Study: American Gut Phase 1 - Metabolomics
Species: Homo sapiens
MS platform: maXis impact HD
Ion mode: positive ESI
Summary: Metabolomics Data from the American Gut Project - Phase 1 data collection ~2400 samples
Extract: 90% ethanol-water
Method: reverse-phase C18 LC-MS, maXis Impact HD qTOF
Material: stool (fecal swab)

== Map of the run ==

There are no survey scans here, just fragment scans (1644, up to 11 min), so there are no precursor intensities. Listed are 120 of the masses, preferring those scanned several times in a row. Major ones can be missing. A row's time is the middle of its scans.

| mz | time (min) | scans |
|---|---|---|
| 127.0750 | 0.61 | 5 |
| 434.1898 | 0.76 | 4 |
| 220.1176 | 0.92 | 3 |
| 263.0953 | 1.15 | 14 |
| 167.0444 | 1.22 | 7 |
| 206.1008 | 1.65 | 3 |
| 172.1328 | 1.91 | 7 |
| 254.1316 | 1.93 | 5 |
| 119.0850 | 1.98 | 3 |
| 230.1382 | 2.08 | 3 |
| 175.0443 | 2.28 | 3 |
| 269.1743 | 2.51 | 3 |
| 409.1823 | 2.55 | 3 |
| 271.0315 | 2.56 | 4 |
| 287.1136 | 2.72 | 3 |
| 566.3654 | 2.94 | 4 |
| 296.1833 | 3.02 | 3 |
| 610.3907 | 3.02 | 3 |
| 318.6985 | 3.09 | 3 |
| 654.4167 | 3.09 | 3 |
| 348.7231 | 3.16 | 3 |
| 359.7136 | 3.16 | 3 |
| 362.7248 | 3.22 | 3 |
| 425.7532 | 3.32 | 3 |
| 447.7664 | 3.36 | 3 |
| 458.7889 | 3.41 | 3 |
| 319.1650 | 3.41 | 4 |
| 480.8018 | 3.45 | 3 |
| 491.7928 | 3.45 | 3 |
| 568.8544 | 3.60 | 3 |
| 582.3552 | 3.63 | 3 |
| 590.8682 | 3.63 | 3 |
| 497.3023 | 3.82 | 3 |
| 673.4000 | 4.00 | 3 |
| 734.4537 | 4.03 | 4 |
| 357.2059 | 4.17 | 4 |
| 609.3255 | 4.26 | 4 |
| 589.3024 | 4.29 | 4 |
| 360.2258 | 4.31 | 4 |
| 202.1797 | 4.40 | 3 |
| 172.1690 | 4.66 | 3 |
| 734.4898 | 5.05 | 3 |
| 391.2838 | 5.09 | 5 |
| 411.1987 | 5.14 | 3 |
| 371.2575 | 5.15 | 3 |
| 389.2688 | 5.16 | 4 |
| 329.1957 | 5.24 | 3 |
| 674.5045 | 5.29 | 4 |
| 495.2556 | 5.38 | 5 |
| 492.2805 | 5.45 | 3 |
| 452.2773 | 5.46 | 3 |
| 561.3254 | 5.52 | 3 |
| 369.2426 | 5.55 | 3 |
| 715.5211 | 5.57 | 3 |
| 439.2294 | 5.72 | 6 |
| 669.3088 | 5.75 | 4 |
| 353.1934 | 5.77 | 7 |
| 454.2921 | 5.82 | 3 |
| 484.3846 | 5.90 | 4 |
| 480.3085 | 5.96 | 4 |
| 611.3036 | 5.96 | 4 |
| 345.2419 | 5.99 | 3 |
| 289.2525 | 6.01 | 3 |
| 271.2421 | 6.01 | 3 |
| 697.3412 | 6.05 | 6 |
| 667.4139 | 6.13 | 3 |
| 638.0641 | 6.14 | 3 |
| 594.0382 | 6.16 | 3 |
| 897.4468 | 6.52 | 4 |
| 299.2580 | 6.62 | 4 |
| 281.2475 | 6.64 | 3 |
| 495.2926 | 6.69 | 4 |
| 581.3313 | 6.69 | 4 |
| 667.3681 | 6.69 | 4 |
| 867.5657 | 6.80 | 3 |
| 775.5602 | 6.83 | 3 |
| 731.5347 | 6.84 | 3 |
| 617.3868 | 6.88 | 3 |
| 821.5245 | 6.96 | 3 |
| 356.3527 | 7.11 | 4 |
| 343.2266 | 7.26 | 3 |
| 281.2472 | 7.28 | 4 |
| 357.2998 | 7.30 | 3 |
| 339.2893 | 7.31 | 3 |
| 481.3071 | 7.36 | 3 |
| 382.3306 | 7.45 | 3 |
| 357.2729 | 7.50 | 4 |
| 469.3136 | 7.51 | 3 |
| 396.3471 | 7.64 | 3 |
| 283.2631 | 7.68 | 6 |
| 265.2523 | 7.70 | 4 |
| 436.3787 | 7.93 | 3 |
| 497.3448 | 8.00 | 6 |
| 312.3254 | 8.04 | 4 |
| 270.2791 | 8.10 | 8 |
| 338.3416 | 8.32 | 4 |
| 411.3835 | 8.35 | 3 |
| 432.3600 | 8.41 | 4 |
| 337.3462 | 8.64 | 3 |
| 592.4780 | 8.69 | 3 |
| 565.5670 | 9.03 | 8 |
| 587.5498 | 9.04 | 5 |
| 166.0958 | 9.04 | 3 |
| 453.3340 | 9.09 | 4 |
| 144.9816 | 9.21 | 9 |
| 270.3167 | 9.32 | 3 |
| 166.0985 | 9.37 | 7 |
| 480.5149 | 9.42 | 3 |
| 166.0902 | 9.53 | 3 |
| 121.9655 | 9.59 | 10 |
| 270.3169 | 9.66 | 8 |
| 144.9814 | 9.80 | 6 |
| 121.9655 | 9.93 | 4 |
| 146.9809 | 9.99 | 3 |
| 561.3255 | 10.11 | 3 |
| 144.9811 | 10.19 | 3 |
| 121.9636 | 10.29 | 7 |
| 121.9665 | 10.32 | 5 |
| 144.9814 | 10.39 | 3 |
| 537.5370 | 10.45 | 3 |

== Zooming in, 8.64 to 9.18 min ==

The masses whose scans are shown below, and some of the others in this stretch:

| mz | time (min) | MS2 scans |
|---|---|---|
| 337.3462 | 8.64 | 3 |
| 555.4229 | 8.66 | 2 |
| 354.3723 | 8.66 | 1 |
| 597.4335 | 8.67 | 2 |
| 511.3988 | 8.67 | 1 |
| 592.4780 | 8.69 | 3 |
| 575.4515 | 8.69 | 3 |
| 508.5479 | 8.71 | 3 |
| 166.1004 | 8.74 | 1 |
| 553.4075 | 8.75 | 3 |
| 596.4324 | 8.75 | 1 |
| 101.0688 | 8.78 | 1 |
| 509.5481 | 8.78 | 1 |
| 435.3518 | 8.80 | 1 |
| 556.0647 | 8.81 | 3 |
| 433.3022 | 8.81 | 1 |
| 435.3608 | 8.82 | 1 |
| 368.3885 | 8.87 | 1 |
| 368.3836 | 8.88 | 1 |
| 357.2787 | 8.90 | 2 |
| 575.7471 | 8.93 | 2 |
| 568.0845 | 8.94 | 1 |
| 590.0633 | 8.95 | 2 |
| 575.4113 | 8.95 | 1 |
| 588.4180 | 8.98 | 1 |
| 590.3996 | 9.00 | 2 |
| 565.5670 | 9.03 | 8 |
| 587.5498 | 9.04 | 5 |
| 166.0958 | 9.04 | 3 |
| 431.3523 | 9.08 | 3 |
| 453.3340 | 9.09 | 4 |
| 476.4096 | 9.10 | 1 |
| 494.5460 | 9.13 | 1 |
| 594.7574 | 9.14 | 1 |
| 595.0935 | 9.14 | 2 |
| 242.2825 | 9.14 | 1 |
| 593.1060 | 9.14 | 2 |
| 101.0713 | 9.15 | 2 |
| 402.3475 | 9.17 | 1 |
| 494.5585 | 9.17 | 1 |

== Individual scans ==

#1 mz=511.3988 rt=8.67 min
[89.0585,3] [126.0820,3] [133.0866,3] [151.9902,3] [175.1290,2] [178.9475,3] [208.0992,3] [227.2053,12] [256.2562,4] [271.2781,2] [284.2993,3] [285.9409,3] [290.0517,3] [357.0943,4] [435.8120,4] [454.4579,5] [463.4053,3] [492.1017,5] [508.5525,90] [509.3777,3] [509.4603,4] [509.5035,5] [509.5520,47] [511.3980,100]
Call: Best ion formula, uncertain: C28H56NaO6+. A better scan would help confirm this. Some main peaks are unassigned, so the spectrum may be mixed.

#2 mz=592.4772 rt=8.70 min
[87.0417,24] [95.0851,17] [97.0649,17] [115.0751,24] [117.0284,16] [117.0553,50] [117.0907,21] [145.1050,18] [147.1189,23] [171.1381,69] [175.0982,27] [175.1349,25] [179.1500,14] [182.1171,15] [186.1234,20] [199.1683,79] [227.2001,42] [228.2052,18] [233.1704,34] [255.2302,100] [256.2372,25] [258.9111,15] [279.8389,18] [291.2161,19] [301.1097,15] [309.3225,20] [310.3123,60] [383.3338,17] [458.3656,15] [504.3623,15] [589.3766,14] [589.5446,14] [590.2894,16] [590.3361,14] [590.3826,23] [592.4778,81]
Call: Best ion formula, uncertain: C32H66NO8+. A better scan would help confirm this.

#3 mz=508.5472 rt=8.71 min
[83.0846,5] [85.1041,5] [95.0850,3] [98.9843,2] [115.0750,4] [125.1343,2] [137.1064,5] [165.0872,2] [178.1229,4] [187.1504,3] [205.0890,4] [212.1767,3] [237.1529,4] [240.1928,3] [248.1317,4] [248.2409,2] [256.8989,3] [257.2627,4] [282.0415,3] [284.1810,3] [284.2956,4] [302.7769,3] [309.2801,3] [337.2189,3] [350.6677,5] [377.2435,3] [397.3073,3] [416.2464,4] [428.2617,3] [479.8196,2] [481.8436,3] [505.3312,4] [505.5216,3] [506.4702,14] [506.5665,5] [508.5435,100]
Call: Best ion formula, uncertain: C34H70NO+. A better scan would help confirm this.

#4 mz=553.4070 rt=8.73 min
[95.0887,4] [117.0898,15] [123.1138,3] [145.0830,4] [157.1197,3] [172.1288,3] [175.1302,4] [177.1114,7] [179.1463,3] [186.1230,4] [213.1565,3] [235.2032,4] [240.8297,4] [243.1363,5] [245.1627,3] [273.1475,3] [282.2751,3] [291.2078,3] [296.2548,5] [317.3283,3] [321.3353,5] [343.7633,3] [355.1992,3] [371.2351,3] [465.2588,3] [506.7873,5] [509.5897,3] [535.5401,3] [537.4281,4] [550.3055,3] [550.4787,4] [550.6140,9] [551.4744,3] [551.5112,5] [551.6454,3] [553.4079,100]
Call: Best ion formula, uncertain: C30H58NaO7+. A better scan would help confirm this.

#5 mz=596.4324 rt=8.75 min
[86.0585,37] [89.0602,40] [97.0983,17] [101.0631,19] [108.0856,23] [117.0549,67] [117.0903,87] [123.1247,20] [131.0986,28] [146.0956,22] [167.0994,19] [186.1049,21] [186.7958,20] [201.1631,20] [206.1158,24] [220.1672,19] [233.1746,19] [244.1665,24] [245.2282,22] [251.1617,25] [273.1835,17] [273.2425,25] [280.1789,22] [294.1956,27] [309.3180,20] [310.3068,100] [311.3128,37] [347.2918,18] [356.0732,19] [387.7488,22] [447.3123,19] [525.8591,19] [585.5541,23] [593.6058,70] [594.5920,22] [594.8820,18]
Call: Low-mass fragments fit 146.0956 C10H12N+, 117.0549 C5H9O3+, 89.0602 C4H9O2+. Often a marker: 89.0602 (polyethylene glycol unit); isomers are possible. No confident formula. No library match.

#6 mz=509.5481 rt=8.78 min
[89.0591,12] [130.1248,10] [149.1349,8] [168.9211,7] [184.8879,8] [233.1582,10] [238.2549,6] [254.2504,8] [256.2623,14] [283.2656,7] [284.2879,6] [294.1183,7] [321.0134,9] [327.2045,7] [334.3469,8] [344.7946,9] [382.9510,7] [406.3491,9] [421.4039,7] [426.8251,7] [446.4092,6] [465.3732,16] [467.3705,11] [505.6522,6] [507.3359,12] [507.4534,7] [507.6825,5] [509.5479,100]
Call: Best ion formula, uncertain: C34H70NO+. What was isolated is the M+1 isotope of that ion.

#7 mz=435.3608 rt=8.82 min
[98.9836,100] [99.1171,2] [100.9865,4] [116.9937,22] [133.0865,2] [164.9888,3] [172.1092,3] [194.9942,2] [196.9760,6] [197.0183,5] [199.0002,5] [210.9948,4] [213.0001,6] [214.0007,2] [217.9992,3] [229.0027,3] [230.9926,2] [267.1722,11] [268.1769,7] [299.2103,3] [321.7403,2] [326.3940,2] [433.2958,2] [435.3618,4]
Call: Tentatively Tris(2-ethylhexyl)phosphate, CCCCC(CC)COP(=O)(OCC(CC)CCCC)OCC(CC)CCCC (C24H51O4P, [M+H]+). Likely class: Organic phosphoric acids and derivatives.
Candidates for C24H51O4P [M+H]+, with the chance of each:
- Tris(2-ethylhexyl)phosphate, CCCCC(CC)COP(=O)(OCC(CC)CCCC)OCC(CC)CCCC: 0.65
- dodecyl dihexyl phosphate, CCCCCCCCCCCCOP(=O)(OCCCCCC)OCCCCCC: 0.05
- something else: 0.30
Peaks:
- 435.3618 C24H52O4P+ (precursor)
- 267.1722 C12H28O4P+
- 98.9836 H4O4P+

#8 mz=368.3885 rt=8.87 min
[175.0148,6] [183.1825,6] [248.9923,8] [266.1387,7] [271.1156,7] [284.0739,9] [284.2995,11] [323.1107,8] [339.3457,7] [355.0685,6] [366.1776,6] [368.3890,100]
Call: Best ion formula, uncertain: C24H50NO+. A better scan would help confirm this.

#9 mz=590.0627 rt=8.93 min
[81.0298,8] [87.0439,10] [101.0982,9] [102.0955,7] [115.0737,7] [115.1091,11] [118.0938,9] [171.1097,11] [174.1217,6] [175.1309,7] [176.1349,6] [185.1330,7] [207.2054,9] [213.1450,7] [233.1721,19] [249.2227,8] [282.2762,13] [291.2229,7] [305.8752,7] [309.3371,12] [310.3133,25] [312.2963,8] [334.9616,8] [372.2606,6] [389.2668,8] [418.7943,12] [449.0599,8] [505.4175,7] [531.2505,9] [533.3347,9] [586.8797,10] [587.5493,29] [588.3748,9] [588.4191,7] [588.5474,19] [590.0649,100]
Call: Likely inorganic or metal-containing ion. A better scan would help confirm this.

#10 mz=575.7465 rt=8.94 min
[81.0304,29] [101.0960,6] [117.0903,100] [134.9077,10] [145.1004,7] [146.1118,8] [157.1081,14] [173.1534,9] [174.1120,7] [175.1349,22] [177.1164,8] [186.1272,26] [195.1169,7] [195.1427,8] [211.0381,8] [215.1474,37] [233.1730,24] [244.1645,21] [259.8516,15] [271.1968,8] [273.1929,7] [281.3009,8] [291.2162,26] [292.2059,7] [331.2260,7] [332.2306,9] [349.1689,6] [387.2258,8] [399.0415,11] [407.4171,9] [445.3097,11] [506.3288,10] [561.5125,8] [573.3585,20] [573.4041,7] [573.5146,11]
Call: Low-mass fragments fit 173.1534 C10H21O2+, 145.1004 C11H13+, 101.0960 C6H13O+. No confident formula. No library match.

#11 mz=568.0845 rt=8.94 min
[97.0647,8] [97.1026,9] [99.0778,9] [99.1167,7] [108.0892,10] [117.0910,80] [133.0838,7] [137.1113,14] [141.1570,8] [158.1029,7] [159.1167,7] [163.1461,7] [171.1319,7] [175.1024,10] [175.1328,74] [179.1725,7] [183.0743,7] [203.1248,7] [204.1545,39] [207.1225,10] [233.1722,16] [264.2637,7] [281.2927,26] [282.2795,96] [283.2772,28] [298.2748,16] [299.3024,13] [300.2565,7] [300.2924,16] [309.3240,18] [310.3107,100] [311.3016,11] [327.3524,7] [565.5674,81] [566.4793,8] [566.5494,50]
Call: Low-mass fragments fit 159.1167 C12H15+, 117.0910 C6H13O2+, 99.1167 C7H15+, 97.0647 C6H9O+. No confident formula. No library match.

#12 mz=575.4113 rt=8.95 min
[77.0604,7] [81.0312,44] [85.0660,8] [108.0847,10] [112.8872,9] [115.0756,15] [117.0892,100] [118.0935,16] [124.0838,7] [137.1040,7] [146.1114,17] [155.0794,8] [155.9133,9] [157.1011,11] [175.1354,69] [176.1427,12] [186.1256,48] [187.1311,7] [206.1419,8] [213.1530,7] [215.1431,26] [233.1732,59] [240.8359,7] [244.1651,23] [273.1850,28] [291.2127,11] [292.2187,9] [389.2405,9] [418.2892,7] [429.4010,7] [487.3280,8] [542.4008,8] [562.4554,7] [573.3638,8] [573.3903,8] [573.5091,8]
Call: Low-mass fragments fit 157.1011 C12H13+, 115.0756 C6H11O2+. No confident formula. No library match.

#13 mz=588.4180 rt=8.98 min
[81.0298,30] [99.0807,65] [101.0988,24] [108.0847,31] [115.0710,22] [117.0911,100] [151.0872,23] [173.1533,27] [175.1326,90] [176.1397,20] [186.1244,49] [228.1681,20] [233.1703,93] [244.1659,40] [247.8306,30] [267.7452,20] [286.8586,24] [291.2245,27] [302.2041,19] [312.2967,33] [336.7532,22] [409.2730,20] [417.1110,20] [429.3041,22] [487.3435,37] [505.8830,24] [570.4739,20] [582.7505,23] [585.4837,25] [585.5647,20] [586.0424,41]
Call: Low-mass fragments fit 173.1533 C10H21O2+, 117.0911 C6H13O2+, 99.0807 C6H11O+. No confident formula. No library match.

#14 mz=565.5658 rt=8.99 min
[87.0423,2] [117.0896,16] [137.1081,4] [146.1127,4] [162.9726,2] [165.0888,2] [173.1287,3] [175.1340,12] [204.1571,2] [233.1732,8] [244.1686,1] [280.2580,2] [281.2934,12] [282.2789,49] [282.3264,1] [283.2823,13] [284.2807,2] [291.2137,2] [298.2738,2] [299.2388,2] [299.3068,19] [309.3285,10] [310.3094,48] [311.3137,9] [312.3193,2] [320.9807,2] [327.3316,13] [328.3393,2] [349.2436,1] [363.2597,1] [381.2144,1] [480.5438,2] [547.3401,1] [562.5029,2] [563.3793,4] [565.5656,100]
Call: Best ion formula, uncertain: C36H73N2O2+. A better scan would help confirm this.
Candidates for C36H72N2O2 [M+H]+, with the chance of each:
- N-[2-(hexadecanoylamino)ethyl]octadecanamide, CCCCCCCCCCCCCCCCCC(=O)NCCNC(=O)CCCCCCCCCCCCCCC: 0.24
- N-[4-(hexadecanoylamino)butyl]hexadecanamide, CCCCCCCCCCCCCCCC(=O)NCCCCNC(=O)CCCCCCCCCCCCCCC: 0.07
- 2-[1-(octadecanoylamino)ethyl]hexadecanamide, CCCCCCCCCCCCCCCCCC(=O)NC(C)C(CCCCCCCCCCCCCC)C(N)=O: 0.03
- something else: 0.66
Peaks:
- 565.5656 C36H73N2O2+ (precursor)
- 310.3094 C20H40NO+
- 282.2789 C18H36NO+
- 281.2934 C18H37N2+
- 175.1340 C12H17N+•
- 173.1287 C8H17N2O2+

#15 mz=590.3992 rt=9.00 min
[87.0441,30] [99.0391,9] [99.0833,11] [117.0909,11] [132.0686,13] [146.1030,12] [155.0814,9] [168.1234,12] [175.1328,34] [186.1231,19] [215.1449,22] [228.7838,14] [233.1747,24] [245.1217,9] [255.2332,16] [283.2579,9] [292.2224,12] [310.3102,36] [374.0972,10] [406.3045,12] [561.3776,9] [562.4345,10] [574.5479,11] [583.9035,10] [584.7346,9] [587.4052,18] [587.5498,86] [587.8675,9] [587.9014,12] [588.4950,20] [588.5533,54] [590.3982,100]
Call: Low-mass fragments fit 168.1234 C7H14N5+, 117.0909 C6H13O2+, 87.0441 C4H7O2+. No confident formula. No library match.

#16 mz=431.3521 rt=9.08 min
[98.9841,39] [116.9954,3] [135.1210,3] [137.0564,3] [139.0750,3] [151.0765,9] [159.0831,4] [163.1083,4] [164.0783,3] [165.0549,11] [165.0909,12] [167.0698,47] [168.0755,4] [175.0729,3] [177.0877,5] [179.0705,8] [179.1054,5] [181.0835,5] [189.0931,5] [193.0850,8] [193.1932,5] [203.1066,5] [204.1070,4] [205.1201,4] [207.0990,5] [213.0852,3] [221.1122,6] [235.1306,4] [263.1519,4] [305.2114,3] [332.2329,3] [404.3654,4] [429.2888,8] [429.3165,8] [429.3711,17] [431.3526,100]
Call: Best ion formula, uncertain: C28H47O3+. A better scan would help confirm this.

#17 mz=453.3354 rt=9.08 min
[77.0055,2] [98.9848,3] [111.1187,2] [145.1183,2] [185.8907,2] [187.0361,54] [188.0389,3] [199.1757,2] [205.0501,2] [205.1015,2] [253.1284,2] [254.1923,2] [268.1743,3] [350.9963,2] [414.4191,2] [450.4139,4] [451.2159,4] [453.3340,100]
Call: Composition C30H45O3+; not identified further. A better scan would help confirm this.

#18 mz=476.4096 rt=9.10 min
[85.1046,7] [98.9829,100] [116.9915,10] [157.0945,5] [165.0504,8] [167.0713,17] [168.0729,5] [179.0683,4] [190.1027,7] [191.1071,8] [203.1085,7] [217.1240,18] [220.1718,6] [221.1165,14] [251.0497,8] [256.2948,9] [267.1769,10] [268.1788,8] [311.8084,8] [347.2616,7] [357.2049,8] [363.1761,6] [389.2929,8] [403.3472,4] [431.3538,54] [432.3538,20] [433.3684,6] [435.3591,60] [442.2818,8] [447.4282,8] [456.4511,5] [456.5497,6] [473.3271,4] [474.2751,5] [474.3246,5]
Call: Best ion formula, uncertain: C30H54NO3+. Some main peaks are unassigned, so the spectrum may be mixed.

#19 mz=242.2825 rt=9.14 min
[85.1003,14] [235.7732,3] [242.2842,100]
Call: Best ion formula, uncertain: C16H36N+. A better scan would help confirm this.
Peaks:
- 242.2842 C16H36N+ (precursor)
- 85.1003 C6H13+

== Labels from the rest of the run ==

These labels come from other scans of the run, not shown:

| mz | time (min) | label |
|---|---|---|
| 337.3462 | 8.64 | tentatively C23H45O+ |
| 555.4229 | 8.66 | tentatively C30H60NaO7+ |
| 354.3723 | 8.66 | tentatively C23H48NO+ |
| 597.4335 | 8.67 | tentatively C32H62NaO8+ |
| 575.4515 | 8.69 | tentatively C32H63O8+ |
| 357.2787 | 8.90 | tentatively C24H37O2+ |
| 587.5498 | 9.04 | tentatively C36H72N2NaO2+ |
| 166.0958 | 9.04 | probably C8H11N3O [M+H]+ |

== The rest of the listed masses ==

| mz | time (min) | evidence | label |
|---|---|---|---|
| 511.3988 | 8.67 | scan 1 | tentatively C28H56NaO6+ (the spectrum may be mixed) |
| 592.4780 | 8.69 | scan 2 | tentatively C32H66NO8+ |
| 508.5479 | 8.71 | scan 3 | tentatively C34H70NO+ |
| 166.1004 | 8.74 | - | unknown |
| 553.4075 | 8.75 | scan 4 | tentatively C30H58NaO7+ |
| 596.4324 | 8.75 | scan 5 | unknown |
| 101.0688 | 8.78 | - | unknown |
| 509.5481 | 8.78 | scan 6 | perhaps an isotope peak of C34H70NO+ |
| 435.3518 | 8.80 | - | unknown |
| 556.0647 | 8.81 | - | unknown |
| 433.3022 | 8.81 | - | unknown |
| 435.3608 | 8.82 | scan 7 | tentatively Tris(2-ethylhexyl)phosphate, C24H51O4P [M+H]+, usually a lab contaminant |
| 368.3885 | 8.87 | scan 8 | tentatively C24H50NO+ |
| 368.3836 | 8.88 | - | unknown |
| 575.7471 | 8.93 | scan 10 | unknown |
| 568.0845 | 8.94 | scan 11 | unknown |
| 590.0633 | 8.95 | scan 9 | probably an inorganic or metal-containing ion |
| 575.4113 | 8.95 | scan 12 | unknown |
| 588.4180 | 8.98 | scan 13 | unknown |
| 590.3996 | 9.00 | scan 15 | unknown |
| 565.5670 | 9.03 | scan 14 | tentatively C36H73N2O2+ |
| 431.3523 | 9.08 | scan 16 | tentatively C28H47O3+ |
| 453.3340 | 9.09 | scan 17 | probably C30H45O3+ |
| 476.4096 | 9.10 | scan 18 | tentatively C30H54NO3+ (the spectrum may be mixed) |
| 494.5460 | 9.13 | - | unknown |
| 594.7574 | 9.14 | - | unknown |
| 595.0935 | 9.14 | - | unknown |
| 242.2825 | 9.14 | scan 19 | tentatively C16H36N+ |
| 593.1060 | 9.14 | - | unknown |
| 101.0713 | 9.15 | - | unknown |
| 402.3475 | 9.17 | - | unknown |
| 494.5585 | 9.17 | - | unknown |